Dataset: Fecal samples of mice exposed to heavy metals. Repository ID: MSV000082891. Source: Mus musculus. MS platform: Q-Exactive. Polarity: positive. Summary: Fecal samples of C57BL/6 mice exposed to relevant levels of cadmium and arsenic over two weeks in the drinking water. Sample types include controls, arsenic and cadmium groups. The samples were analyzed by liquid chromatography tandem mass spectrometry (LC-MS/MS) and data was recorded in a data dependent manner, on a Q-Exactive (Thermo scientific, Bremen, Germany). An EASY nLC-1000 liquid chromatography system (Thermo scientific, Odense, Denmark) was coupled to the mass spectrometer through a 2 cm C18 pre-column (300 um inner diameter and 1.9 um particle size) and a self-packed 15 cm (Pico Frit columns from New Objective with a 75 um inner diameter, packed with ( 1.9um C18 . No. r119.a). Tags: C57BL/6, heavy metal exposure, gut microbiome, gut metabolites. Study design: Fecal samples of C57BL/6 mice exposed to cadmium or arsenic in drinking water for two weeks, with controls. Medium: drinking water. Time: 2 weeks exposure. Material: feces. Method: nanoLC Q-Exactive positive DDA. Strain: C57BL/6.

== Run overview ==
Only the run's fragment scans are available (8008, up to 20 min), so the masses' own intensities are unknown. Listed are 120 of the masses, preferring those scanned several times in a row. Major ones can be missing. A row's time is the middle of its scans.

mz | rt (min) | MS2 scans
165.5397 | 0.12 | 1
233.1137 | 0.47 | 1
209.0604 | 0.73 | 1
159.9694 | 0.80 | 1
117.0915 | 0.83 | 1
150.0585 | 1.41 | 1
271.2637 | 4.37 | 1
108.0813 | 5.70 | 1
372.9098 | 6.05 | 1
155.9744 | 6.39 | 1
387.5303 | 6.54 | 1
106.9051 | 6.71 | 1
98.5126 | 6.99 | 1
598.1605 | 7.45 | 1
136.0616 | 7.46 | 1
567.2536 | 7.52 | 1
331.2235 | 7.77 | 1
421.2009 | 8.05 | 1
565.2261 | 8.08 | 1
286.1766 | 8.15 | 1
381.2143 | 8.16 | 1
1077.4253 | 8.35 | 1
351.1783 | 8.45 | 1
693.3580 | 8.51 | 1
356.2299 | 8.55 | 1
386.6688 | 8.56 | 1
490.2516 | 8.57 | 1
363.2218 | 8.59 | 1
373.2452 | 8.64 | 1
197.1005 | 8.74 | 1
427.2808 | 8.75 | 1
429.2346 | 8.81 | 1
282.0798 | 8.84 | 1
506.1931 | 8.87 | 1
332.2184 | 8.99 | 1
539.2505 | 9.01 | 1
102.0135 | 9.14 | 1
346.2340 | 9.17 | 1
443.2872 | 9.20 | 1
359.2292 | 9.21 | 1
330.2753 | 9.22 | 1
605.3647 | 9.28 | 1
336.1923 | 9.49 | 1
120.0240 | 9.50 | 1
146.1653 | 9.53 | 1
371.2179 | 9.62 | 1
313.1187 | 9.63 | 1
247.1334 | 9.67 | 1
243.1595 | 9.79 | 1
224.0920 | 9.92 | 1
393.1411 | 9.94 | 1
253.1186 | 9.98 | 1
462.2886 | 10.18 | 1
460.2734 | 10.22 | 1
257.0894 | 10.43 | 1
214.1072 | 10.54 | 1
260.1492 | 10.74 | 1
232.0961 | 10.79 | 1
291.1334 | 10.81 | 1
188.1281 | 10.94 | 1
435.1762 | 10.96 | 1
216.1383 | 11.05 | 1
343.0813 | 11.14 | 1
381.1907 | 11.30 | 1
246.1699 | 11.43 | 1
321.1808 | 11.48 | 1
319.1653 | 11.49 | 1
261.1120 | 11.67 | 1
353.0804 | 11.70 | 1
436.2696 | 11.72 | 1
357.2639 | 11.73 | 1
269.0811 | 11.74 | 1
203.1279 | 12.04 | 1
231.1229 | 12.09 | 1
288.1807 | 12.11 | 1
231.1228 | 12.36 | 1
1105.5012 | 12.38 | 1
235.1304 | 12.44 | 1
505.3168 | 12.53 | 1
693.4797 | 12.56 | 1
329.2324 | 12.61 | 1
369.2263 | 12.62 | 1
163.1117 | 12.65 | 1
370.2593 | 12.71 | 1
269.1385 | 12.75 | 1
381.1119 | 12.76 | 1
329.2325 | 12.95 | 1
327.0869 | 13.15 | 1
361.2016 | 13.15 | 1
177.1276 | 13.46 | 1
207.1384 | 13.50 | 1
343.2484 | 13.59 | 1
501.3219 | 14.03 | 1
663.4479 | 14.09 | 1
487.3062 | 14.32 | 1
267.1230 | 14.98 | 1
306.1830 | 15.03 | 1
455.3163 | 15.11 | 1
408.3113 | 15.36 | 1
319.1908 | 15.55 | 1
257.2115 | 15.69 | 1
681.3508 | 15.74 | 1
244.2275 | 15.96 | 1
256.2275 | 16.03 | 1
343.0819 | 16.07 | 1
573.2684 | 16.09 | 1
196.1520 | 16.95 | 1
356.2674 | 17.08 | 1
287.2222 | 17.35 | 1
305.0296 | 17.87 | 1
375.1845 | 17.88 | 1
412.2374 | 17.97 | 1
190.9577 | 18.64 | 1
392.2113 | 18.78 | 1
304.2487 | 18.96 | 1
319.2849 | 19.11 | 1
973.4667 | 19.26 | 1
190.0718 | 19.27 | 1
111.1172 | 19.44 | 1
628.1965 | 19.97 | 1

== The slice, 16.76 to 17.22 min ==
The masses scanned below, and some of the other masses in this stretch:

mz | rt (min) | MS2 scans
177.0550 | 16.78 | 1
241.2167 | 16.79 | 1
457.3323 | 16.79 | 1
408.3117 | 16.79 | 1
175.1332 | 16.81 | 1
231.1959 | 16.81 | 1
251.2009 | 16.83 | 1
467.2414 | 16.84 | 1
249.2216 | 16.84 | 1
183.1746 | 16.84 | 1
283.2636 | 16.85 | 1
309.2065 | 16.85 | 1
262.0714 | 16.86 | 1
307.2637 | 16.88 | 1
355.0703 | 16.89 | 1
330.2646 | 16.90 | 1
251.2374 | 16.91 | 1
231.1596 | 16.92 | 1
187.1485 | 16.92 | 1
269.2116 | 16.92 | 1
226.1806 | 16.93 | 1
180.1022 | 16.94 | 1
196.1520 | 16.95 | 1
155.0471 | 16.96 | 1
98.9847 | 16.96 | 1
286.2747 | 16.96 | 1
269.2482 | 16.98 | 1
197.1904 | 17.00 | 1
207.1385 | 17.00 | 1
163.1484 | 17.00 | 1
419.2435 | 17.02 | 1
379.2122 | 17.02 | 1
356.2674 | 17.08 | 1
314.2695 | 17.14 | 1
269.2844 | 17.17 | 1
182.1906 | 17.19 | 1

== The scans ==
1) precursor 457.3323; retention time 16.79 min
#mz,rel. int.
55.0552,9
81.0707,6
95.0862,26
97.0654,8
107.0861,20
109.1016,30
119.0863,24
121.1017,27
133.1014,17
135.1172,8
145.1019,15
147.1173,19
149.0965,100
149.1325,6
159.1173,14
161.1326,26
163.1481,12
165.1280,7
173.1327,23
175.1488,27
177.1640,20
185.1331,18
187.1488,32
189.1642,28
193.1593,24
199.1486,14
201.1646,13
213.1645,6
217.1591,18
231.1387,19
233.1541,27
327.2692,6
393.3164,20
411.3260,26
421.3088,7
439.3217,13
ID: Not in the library, but it fragments like Betulonic acid (C=C(C)C1CCC2(C(=O)O)CCC3(C)C(CCC4C5(C)CCC(=O)C(C)(C)C5CCC43C)C12) offset by +1.9793 = +O -CH2. Likely C29H44O4, observed as [M+H]+. The link is tentative.
Peak formulas, by exact mass:
  m/z 439.3217 C29H43O3+ (loss of H2O)
  m/z 411.3260 C28H43O2+ (loss of CH2O2)
  m/z 393.3164 C28H41O+ (loss of CH2O2 + H2O)
  m/z 233.1541 C15H21O2+
  m/z 217.1591 C15H21O+
  m/z 213.1645 C16H21+
  m/z 201.1646 C15H21+
  m/z 193.1593 C13H21O+
  m/z 189.1642 C14H21+
  m/z 187.1488 C14H19+
  m/z 185.1331 C14H17+
  m/z 177.1640 C13H21+
  m/z 175.1488 C13H19+
  m/z 173.1327 C13H17+
  m/z 165.1280 C11H17O+
  m/z 163.1481 C12H19+
  m/z 161.1326 C12H17+
  m/z 159.1173 C12H15+
  m/z 149.1325 C11H17+
  m/z 149.0965 C10H13O+
  m/z 147.1173 C11H15+
  m/z 145.1019 C11H13+
  m/z 135.1172 C10H15+
  m/z 133.1014 C10H13+
  m/z 121.1017 C9H13+
  m/z 119.0863 C9H11+
  m/z 109.1016 C8H13+
  m/z 107.0861 C8H11+
  m/z 97.0654 C6H9O+
  m/z 95.0862 C7H11+
  m/z 81.0707 C6H9+

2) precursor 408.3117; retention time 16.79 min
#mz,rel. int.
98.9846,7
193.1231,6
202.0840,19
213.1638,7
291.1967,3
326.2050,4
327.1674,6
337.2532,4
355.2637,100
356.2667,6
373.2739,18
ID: Ion formula C24H42NO4+; adduct and structure open. (p = 1.00). Likely class: Steroids and steroid derivatives.
Peak formulas, by exact mass:
  m/z 373.2739 C24H37O3+ (loss of H2O + NH3)
  m/z 355.2637 C24H35O2+ (loss of 2 H2O + NH3)
  m/z 193.1231 C12H17O2+

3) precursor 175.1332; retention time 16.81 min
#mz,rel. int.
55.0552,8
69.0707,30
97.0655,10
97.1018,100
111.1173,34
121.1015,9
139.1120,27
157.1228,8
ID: C9H19O3+; most likely C9H18O3 as [M+H]+. No structure assigned. (p = 0.99).
Peak formulas, by exact mass:
  m/z 157.1228 C9H17O2+ (loss of H2O)
  m/z 139.1120 C9H15O+ (loss of 2 H2O)
  m/z 121.1015 C9H13+ (loss of 3 H2O)
  m/z 111.1173 C8H15+ (loss of CH2O2 + H2O)
  m/z 97.1018 C7H13+ (loss of C2H6O3)
  m/z 97.0655 C6H9O+
  m/z 69.0707 C5H9+
  m/z 55.0552 C4H7+
Structure candidates for C9H18O3 [M+H]+, most likely first:
  6% Nonanoic acid, 3-hydroxy-, (S)-, CCCCCCC(O)CC(=O)O
  5% 3-hydroxy-4-methyloctanoic acid, CCCCC(C)C(O)CC(=O)O
  89% not listed

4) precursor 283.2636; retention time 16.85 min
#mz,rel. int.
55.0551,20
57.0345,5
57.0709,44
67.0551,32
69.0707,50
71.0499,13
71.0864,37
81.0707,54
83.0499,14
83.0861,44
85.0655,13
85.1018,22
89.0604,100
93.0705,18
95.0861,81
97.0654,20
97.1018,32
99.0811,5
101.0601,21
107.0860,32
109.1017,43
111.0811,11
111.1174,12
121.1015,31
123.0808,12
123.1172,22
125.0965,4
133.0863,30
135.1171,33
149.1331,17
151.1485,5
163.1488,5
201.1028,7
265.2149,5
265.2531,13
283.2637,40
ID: C18H35O2+; most likely C18H34O2 as [M+H]+. No structure assigned. (p = 0.82).
Peak formulas, by exact mass:
  m/z 283.2637 C18H35O2+ (precursor)
  m/z 265.2531 C18H33O+ (loss of H2O)
  m/z 151.1485 C11H19+
  m/z 149.1331 C11H17+
  m/z 135.1171 C10H15+
  m/z 125.0965 C8H13O+
  m/z 123.1172 C9H15+
  m/z 123.0808 C8H11O+
  m/z 121.1015 C9H13+
  m/z 111.1174 C8H15+
  m/z 111.0811 C7H11O+
  m/z 109.1017 C8H13+
  m/z 107.0860 C8H11+
  m/z 101.0601 C5H9O2+
  m/z 99.0811 C6H11O+
  m/z 97.1018 C7H13+
  m/z 97.0654 C6H9O+
  m/z 95.0861 C7H11+
  m/z 93.0705 C7H9+
  m/z 85.1018 C6H13+
  m/z 85.0655 C5H9O+
  m/z 83.0861 C6H11+
  m/z 83.0499 C5H7O+
  m/z 81.0707 C6H9+
  m/z 71.0864 C5H11+
  m/z 71.0499 C4H7O+
  m/z 69.0707 C5H9+
  m/z 67.0551 C5H7+
  m/z 57.0709 C4H9+
  m/z 57.0345 C3H5O+
  m/z 55.0551 C4H7+

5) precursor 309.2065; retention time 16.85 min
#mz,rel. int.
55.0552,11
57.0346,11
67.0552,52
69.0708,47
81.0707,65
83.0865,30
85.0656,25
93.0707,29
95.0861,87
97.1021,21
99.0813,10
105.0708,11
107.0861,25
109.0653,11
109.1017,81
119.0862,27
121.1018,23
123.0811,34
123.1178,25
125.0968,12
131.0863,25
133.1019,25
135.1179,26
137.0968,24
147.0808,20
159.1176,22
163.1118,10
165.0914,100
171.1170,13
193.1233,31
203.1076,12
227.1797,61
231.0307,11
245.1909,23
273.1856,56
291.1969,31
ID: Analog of FA 18:3;O; mass difference +13.9793, +O -H2. Formula C18H28O4, [M+H]+. The link is tentative.
Peak formulas, by exact mass:
  m/z 291.1969 C18H27O3+ (loss of H2O)
  m/z 193.1233 C12H17O2+
  m/z 165.0914 C10H13O2+
  m/z 163.1118 C11H15O+
  m/z 159.1176 C12H15+
  m/z 147.0808 C10H11O+
  m/z 137.0968 C9H13O+
  m/z 135.1179 C10H15+
  m/z 133.1019 C10H13+
  m/z 131.0863 C10H11+
  m/z 125.0968 C8H13O+
  m/z 123.1178 C9H15+
  m/z 123.0811 C8H11O+
  m/z 121.1018 C9H13+
  m/z 119.0862 C9H11+
  m/z 109.1017 C8H13+
  m/z 109.0653 C7H9O+
  m/z 107.0861 C8H11+
  m/z 105.0708 C8H9+
  m/z 99.0813 C6H11O+
  m/z 97.1021 C7H13+
  m/z 95.0861 C7H11+
  m/z 93.0707 C7H9+
  m/z 85.0656 C5H9O+
  m/z 83.0865 C6H11+
  m/z 81.0707 C6H9+
  m/z 69.0708 C5H9+
  m/z 67.0552 C5H7+
  m/z 57.0346 C3H5O+
  m/z 55.0552 C4H7+

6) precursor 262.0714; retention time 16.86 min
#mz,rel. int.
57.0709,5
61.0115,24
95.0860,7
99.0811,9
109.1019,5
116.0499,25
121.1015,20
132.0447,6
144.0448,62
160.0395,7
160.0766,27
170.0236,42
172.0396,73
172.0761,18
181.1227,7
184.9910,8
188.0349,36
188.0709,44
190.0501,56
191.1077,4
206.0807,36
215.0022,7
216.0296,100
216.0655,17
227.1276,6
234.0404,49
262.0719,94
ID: C13H12NO5+; most likely C13H11NO5 as [M+H]+. No structure assigned. (p = 1.00).
Peak formulas, by exact mass:
  m/z 262.0719 C13H12NO5+ (precursor)
  m/z 234.0404 C11H8NO5+ (loss of C2H4)
  m/z 216.0655 C12H10NO3+ (loss of CH2O2)
  m/z 216.0296 C11H6NO4+ (loss of C2H6O)
  m/z 190.0501 C10H8NO3+ (loss of C3H4O2)
  m/z 188.0709 C11H10NO2+ (loss of C2H2O3)
  m/z 188.0349 C10H6NO3+ (loss of C3H6O2)
  m/z 172.0761 C11H10NO+ (loss of C2H2O4)
  m/z 172.0396 C10H6NO2+ (loss of C3H6O3)
  m/z 160.0766 C10H10NO+
  m/z 160.0395 C9H6NO2+
  m/z 144.0448 C9H6NO+
  m/z 132.0447 C8H6NO+
  m/z 116.0499 C8H6N+
Structure candidates for C13H11NO5 [M+H]+, most likely first:
  17% Oxolinic acid, CCn1cc(C(=O)O)c(=O)c2cc3c(cc21)OCO3
  83% not listed

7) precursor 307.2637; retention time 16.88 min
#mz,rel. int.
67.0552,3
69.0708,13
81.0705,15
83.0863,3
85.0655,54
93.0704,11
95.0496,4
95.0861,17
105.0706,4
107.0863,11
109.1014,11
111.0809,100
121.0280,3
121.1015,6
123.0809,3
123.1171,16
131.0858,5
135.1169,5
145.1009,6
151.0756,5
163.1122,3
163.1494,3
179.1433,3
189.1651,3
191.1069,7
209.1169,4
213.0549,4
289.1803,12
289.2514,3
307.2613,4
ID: Ion formula C20H35O2+; adduct and structure open. (p = 1.00).
Peak formulas, by exact mass:
  m/z 307.2613 C20H35O2+ (precursor)
  m/z 151.0756 C9H11O2+
  m/z 145.1009 C11H13+
  m/z 135.1169 C10H15+
  m/z 131.0858 C10H11+
  m/z 123.1171 C9H15+
  m/z 121.1015 C9H13+
  m/z 111.0809 C7H11O+
  m/z 109.1014 C8H13+
  m/z 107.0863 C8H11+
  m/z 105.0706 C8H9+
  m/z 95.0861 C7H11+
  m/z 93.0704 C7H9+
  m/z 85.0655 C5H9O+
  m/z 81.0705 C6H9+
  m/z 69.0708 C5H9+

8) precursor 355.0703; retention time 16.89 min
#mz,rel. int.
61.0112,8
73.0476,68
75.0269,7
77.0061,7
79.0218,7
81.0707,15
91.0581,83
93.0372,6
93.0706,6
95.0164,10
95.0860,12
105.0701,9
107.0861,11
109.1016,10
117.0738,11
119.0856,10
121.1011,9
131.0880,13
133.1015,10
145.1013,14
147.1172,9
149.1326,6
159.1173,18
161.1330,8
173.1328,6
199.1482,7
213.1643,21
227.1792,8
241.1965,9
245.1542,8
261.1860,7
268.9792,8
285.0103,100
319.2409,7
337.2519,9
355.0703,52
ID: Low-mass fragments fit 149.1326 C11H17+, 147.1172 C11H15+, 145.1013 C11H13+, 133.1015 C10H13+, 121.1011 C9H13+, 119.0856 C9H11+, 109.1016 C8H13+, 107.0861 C8H11+, 105.0701 C8H9+, 95.0860 C7H11+, 93.0706 C7H9+, 81.0707 C6H9+.

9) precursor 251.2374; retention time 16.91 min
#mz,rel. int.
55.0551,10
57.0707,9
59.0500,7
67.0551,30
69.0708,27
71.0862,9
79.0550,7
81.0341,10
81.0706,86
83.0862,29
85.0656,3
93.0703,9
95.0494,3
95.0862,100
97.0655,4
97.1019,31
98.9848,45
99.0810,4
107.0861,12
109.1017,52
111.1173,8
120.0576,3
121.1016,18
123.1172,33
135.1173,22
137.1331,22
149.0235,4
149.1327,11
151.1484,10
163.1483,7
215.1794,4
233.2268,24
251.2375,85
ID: Ion formula C17H31O+; adduct and structure open. (p = 1.00).
Peak formulas, by exact mass:
  m/z 251.2375 C17H31O+ (precursor)
  m/z 233.2268 C17H29+ (loss of H2O)
  m/z 163.1483 C12H19+ (loss of C5H12O)
  m/z 151.1484 C11H19+
  m/z 149.1327 C11H17+
  m/z 137.1331 C10H17+
  m/z 135.1173 C10H15+
  m/z 123.1172 C9H15+
  m/z 121.1016 C9H13+
  m/z 111.1173 C8H15+
  m/z 109.1017 C8H13+
  m/z 107.0861 C8H11+
  m/z 97.1019 C7H13+
  m/z 95.0862 C7H11+
  m/z 93.0703 C7H9+
  m/z 83.0862 C6H11+
  m/z 81.0706 C6H9+
  m/z 81.0341 C5H5O+
  m/z 79.0550 C6H7+
  m/z 71.0862 C5H11+
  m/z 69.0708 C5H9+
  m/z 67.0551 C5H7+
  m/z 59.0500 C3H7O+
  m/z 57.0707 C4H9+
  m/z 55.0551 C4H7+

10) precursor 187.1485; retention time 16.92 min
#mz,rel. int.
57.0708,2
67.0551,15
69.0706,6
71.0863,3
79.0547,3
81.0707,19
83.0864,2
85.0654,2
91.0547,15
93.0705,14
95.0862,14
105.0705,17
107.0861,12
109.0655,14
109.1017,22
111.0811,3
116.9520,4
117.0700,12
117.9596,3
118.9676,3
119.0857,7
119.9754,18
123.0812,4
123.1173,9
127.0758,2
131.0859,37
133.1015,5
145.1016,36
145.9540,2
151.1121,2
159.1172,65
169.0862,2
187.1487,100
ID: Ion formula C14H19+; adduct and structure open. (p = 0.98).
Peak formulas, by exact mass:
  m/z 187.1487 C14H19+ (precursor)
  m/z 159.1172 C12H15+ (loss of C2H4)
  m/z 145.1016 C11H13+ (loss of C3H6)
  m/z 133.1015 C10H13+ (loss of C4H6)
  m/z 131.0859 C10H11+ (loss of C4H8)
  m/z 123.1173 C9H15+ (loss of C5H4)
  m/z 119.0857 C9H11+ (loss of C5H8)
  m/z 117.0700 C9H9+ (loss of C5H10)
  m/z 109.1017 C8H13+ (loss of C6H6)
  m/z 107.0861 C8H11+ (loss of C6H8)
  m/z 105.0705 C8H9+ (loss of C6H10)
  m/z 95.0862 C7H11+ (loss of C7H8)
  m/z 93.0705 C7H9+ (loss of C7H10)
  m/z 91.0547 C7H7+ (loss of C7H12)
  m/z 81.0707 C6H9+
  m/z 79.0547 C6H7+
  m/z 71.0863 C5H11+
  m/z 69.0706 C5H9+
  m/z 67.0551 C5H7+

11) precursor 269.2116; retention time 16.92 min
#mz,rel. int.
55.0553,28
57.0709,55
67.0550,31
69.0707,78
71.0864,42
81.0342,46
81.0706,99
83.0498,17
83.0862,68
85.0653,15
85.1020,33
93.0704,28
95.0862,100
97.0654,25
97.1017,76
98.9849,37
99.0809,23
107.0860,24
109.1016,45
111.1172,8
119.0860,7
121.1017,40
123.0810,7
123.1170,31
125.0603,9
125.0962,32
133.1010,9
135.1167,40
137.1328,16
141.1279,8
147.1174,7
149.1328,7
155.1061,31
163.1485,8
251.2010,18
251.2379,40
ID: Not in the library, but it fragments like FA 16:1 offset by +13.9793 = +O -H2. That gives C16H28O3 ([M+H]+). Reads as CH2 oxidized to a carbonyl. Treat the relationship as a lead only.
Peak formulas, by exact mass:
  m/z 251.2010 C16H27O2+ (loss of H2O)
  m/z 163.1485 C12H19+
  m/z 149.1328 C11H17+
  m/z 137.1328 C10H17+
  m/z 135.1167 C10H15+
  m/z 125.0962 C8H13O+
  m/z 125.0603 C7H9O2+
  m/z 123.1170 C9H15+
  m/z 123.0810 C8H11O+
  m/z 121.1017 C9H13+
  m/z 111.1172 C8H15+
  m/z 109.1016 C8H13+
  m/z 107.0860 C8H11+
  m/z 99.0809 C6H11O+
  m/z 97.1017 C7H13+
  m/z 97.0654 C6H9O+
  m/z 95.0862 C7H11+
  m/z 93.0704 C7H9+
  m/z 85.1020 C6H13+
  m/z 85.0653 C5H9O+
  m/z 83.0862 C6H11+
  m/z 83.0498 C5H7O+
  m/z 81.0706 C6H9+
  m/z 81.0342 C5H5O+
  m/z 71.0864 C5H11+
  m/z 69.0707 C5H9+
  m/z 67.0550 C5H7+
  m/z 57.0709 C4H9+
  m/z 55.0553 C4H7+

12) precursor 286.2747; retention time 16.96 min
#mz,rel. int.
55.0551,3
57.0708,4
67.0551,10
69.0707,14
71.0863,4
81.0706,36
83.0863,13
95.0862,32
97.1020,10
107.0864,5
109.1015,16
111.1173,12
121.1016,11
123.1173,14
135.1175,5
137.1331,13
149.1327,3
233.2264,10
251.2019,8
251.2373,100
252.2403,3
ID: C17H36NO2+; most likely C17H32O2 as [M+NH4]+. No structure assigned. (p = 0.98).
Peak formulas, by exact mass:
  m/z 251.2373 C17H31O+ (loss of H2O + NH3)
  m/z 233.2264 C17H29+ (loss of 2 H2O + NH3)
  m/z 137.1331 C10H17+
  m/z 135.1175 C10H15+
  m/z 123.1173 C9H15+
  m/z 121.1016 C9H13+
  m/z 111.1173 C8H15+
  m/z 109.1015 C8H13+
  m/z 107.0864 C8H11+
  m/z 97.1020 C7H13+
  m/z 95.0862 C7H11+
  m/z 83.0863 C6H11+
  m/z 81.0706 C6H9+
  m/z 71.0863 C5H11+
  m/z 69.0707 C5H9+
  m/z 67.0551 C5H7+
  m/z 57.0708 C4H9+
Structure candidates for C17H32O2 [M+NH4]+, most likely first:
  6% pentadec-14-enyl acetate, C=CCCCCCCCCCCCCCOC(C)=O
  4% 16-oxoheptadecanal, CC(=O)CCCCCCCCCCCCCCC=O
  90% not listed

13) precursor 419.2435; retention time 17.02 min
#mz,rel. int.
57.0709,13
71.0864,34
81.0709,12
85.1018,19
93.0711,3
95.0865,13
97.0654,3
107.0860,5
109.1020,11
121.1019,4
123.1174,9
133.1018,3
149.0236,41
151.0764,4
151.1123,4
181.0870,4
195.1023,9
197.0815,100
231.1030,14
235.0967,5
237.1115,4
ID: Ion formula C24H35O6+; adduct and structure open. (p = 1.00).
Peak formulas, by exact mass:
  m/z 235.0967 C13H15O4+
  m/z 231.1030 C14H15O3+
  m/z 197.0815 C10H13O4+
  m/z 195.1023 C11H15O3+
  m/z 149.0236 C8H5O3+
  m/z 123.1174 C9H15+
  m/z 121.1019 C9H13+
  m/z 109.1020 C8H13+
  m/z 107.0860 C8H11+
  m/z 95.0865 C7H11+
  m/z 85.1018 C6H13+
  m/z 81.0709 C6H9+
  m/z 71.0864 C5H11+
  m/z 57.0709 C4H9+

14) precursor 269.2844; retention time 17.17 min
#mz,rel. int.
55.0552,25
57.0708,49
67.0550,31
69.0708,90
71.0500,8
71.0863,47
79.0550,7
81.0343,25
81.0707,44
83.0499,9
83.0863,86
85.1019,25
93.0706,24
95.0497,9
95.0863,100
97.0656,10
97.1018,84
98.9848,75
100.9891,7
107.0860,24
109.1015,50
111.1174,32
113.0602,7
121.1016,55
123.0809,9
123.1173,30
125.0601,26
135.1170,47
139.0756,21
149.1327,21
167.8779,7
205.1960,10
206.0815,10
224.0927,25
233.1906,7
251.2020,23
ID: C18H37O+; most likely C18H36O as [M+H]+. No structure assigned. (p = 0.91).
Peak formulas, by exact mass:
  m/z 123.1173 C9H15+
  m/z 111.1174 C8H15+
  m/z 109.1015 C8H13+
  m/z 97.1018 C7H13+
  m/z 95.0863 C7H11+
  m/z 85.1019 C6H13+
  m/z 83.0863 C6H11+
  m/z 81.0707 C6H9+
  m/z 71.0863 C5H11+
  m/z 71.0500 C4H7O+
  m/z 69.0708 C5H9+
  m/z 67.0550 C5H7+
  m/z 57.0708 C4H9+
  m/z 55.0552 C4H7+

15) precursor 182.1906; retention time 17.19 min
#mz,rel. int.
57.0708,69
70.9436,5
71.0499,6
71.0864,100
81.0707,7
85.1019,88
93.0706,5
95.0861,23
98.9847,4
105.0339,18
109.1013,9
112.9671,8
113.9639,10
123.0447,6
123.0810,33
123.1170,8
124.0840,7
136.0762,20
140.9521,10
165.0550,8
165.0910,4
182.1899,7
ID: Ion formula C12H24N+; adduct and structure open. (p = 1.00).
Peak formulas, by exact mass:
  m/z 182.1899 C12H24N+ (precursor)
  m/z 123.1170 C9H15+ (loss of C3H9N)
  m/z 109.1013 C8H13+ (loss of C4H11N)
  m/z 95.0861 C7H11+ (loss of C5H13N)
  m/z 93.0706 C7H9+
  m/z 85.1019 C6H13+ (loss of C6H11N)
  m/z 81.0707 C6H9+
  m/z 71.0864 C5H11+
  m/z 57.0708 C4H9+

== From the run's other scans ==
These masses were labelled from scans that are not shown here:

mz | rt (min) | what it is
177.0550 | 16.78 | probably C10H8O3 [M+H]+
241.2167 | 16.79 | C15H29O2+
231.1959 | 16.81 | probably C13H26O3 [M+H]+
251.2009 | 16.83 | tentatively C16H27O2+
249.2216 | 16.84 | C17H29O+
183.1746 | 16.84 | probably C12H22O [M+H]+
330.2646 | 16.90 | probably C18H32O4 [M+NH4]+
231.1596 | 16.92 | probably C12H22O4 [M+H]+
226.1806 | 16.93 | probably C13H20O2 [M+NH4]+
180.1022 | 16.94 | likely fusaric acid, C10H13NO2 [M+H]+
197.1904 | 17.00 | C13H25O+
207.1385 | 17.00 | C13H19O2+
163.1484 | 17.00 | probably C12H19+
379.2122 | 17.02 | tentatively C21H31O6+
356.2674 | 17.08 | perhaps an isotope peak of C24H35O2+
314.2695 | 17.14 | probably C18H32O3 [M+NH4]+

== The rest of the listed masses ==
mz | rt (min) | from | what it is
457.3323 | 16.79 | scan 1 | probably C29H44O4 [M+H]+
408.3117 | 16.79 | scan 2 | C24H42NO4+
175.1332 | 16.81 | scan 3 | probably C9H18O3 [M+H]+
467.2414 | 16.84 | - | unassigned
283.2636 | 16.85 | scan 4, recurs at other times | probably C18H34O2 [M+H]+ (perhaps background, or a peak's tail)
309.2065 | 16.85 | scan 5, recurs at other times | probably C18H28O4 [M+H]+ (perhaps background, or a peak's tail)
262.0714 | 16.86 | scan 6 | probably C13H11NO5 [M+H]+
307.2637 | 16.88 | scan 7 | C20H35O2+
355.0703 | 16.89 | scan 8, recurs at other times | unassigned (perhaps background, or a peak's tail)
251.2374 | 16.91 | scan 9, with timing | probably [M+H-H2O]+ of the molecule that gives 286.2747 (C17H32O2)
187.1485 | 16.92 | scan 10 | C14H19+
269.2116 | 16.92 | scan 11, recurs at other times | probably C16H28O3 [M+H]+ (perhaps background, or a peak's tail)
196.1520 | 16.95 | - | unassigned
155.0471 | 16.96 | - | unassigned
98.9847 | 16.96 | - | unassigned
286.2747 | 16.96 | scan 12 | probably C17H32O2 [M+NH4]+
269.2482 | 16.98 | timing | probably [M+H]+ of the molecule that gives 286.2747 (C17H32O2)
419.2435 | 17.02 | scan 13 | C24H35O6+
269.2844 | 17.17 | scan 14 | probably C18H36O [M+H]+
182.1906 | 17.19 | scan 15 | C12H24N+

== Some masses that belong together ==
- At 16.96 min, 3 masses probably come from one molecule, C17H32O2: 286.2747 [M+NH4]+, 269.2482 [M+H]+ and 251.2374 [M+H-H2O]+.